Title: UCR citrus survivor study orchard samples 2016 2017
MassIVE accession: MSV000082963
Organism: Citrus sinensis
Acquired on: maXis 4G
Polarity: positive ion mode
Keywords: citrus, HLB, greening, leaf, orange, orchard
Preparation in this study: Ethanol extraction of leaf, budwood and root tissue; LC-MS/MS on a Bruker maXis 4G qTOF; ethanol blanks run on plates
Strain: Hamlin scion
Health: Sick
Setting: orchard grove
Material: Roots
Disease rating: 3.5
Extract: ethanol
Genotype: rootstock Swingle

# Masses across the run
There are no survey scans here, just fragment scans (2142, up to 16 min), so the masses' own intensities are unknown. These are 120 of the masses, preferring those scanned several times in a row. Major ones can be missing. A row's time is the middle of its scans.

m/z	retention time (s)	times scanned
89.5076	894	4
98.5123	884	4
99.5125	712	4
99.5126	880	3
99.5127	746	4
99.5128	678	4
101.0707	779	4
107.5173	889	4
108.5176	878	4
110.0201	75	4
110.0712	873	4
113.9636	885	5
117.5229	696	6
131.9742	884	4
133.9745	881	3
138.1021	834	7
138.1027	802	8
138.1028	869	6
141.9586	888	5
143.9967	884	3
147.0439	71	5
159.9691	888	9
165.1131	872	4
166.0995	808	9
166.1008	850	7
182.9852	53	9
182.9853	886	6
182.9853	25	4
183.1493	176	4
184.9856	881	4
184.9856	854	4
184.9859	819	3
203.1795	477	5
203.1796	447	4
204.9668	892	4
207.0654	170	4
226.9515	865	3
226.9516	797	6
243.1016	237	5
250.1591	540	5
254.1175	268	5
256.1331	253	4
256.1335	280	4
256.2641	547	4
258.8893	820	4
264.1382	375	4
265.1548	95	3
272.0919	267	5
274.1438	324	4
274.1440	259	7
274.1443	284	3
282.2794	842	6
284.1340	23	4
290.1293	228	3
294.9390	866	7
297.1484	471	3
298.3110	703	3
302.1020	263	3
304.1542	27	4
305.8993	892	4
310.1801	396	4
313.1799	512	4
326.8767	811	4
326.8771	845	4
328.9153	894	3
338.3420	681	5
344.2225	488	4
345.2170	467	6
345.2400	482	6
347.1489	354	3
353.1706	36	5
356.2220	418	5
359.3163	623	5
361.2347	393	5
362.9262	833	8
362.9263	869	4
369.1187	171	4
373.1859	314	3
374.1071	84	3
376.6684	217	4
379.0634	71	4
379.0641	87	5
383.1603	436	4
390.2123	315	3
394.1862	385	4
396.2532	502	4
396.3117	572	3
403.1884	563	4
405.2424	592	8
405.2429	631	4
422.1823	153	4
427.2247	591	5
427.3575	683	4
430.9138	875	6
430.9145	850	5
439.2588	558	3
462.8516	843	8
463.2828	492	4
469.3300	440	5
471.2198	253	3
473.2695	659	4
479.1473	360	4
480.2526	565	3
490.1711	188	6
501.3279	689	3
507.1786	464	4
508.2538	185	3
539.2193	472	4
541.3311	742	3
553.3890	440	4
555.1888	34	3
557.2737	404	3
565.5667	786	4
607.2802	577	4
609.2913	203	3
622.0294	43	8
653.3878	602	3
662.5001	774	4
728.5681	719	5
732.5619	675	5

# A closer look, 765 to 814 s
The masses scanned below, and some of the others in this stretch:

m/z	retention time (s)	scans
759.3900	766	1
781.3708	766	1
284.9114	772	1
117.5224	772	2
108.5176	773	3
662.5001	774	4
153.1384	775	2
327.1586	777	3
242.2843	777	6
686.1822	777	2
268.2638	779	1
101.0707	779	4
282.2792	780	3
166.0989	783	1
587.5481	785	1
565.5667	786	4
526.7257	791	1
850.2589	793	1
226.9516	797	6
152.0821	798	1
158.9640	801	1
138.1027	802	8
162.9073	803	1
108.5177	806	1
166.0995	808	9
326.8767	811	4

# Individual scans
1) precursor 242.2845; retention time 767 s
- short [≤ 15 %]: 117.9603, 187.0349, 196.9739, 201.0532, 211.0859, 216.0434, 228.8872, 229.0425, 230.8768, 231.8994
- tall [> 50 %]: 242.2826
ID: Ion formula probably C16H36N+.

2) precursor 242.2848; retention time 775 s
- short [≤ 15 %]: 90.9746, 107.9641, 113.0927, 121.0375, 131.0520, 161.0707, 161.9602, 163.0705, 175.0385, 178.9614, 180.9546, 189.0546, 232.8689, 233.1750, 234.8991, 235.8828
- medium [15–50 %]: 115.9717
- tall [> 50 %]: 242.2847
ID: Ion formula probably C16H36N+. A better scan would help confirm this.

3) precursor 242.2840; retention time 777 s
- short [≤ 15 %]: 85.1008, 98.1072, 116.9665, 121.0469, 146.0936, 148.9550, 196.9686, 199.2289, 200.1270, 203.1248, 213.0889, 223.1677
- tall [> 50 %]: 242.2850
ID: Ion formula C16H36N+; adduct and structure open.

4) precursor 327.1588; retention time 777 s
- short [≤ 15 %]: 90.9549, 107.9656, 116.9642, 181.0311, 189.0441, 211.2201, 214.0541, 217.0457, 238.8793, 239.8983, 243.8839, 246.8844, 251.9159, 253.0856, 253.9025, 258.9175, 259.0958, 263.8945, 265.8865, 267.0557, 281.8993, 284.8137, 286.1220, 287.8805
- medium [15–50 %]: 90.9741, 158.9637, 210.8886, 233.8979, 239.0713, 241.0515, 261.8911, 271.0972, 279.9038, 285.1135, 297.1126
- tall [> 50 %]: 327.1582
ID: Ion formula probably C20H23O4+.

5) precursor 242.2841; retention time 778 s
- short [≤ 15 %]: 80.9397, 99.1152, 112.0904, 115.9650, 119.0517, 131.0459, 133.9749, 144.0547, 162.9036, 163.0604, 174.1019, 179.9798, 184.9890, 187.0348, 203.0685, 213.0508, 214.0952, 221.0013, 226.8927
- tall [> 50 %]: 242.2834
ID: Ion formula probably C16H36N+.

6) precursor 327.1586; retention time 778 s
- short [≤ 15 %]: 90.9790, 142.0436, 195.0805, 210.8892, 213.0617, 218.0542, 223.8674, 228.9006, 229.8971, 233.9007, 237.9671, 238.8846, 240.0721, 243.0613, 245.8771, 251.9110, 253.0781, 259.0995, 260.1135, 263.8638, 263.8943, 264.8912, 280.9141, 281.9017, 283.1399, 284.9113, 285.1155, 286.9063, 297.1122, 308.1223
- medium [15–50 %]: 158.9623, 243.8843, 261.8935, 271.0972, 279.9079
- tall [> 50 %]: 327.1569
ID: Ion formula C20H23O4+; adduct and structure open. A better scan would help confirm this. Much of the strong signal is not assigned to this ion.

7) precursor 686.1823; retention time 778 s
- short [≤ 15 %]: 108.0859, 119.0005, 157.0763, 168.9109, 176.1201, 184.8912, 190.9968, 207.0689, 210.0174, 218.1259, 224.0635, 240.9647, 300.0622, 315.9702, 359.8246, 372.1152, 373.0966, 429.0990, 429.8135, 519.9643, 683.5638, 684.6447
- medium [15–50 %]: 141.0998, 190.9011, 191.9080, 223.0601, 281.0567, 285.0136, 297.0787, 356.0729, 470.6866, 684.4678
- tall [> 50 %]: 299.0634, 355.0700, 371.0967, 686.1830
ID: Reads as siloxane background ion. A better scan would help confirm this.

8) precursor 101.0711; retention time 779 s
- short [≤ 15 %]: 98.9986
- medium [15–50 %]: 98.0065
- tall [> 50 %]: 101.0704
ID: Ion formula probably C4H9N2O+. A better scan would help confirm this.

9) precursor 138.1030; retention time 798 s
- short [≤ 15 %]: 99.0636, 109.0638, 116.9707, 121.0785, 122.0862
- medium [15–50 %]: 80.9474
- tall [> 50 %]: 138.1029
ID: Ion formula C7H12N3+; adduct and structure open. A better scan would help confirm this.

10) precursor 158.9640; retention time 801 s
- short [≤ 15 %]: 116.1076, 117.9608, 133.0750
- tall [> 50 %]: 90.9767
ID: Reads as salt cluster ion. A better scan would help confirm this.

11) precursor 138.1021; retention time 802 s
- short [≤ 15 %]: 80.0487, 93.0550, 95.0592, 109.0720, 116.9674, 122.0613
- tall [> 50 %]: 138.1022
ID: Ion formula probably C7H12N3+.

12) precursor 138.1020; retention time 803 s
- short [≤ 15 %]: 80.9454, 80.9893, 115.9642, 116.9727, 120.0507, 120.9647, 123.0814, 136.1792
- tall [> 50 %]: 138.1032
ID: Ion formula probably C7H12N3+. A better scan would help confirm this.

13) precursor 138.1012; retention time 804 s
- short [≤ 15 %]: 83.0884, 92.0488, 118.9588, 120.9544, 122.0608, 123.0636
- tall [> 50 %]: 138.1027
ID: Ion formula probably C7H12N3+. A better scan would help confirm this.

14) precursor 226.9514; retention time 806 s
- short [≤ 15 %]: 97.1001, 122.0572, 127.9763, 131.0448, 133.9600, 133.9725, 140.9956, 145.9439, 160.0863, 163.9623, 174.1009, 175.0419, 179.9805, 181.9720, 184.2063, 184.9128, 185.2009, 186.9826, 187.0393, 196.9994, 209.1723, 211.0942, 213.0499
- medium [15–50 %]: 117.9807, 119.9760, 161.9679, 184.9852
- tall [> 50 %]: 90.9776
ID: Reads as salt cluster ion. A better scan would help confirm this.

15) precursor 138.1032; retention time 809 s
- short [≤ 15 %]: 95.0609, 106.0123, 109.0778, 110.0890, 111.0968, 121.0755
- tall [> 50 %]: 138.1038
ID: Likely formula C7H11N3 ([M+H]+, ion C7H12N3+).

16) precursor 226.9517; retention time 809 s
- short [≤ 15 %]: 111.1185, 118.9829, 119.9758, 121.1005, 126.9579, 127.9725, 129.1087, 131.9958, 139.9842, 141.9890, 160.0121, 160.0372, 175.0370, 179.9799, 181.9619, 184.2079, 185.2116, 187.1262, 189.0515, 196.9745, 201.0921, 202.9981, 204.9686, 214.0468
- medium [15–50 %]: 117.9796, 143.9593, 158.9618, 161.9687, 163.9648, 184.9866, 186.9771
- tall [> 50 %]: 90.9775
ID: Reads as salt cluster ion. A better scan would help confirm this.

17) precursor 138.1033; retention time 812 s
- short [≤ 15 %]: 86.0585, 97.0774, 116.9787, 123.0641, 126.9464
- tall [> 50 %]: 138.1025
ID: Ion formula probably C7H12N3+. A better scan would help confirm this.

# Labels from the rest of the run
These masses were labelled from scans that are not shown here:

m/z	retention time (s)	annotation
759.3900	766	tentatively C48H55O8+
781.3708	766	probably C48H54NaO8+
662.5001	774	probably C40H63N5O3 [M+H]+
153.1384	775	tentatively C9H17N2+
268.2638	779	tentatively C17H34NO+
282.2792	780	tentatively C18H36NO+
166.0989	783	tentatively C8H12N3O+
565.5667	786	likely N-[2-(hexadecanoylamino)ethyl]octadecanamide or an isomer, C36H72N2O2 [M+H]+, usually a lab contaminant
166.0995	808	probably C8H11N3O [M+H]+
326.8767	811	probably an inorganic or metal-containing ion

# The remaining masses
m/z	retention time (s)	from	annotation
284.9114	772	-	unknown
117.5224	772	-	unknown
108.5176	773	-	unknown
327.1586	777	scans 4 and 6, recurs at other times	tentatively C20H23O4+ (perhaps background, or a peak's tail)
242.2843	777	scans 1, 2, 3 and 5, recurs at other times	tentatively C16H36N+ (perhaps background, or a peak's tail)
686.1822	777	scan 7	probably a siloxane background ion
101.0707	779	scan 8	tentatively C4H9N2O+
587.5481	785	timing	probably [M+Na]+ of the molecule that gives 565.5667 (likely N-[2-(hexadecanoylamino)ethyl]octadecanamide or an isomer), usually a lab contaminant
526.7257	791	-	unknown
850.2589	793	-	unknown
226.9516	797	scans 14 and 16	probably a salt cluster ion
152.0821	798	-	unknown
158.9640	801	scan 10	probably a salt cluster ion
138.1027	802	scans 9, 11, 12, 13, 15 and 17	probably C7H11N3 [M+H]+
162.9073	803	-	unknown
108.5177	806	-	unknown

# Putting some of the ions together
- At 786 s, 2 masses probably come from one molecule, likely N-[2-(hexadecanoylamino)ethyl]octadecanamide or an isomer (C36H72N2O2), usually a lab contaminant: 565.5667 [M+H]+ and 587.5481 [M+Na]+.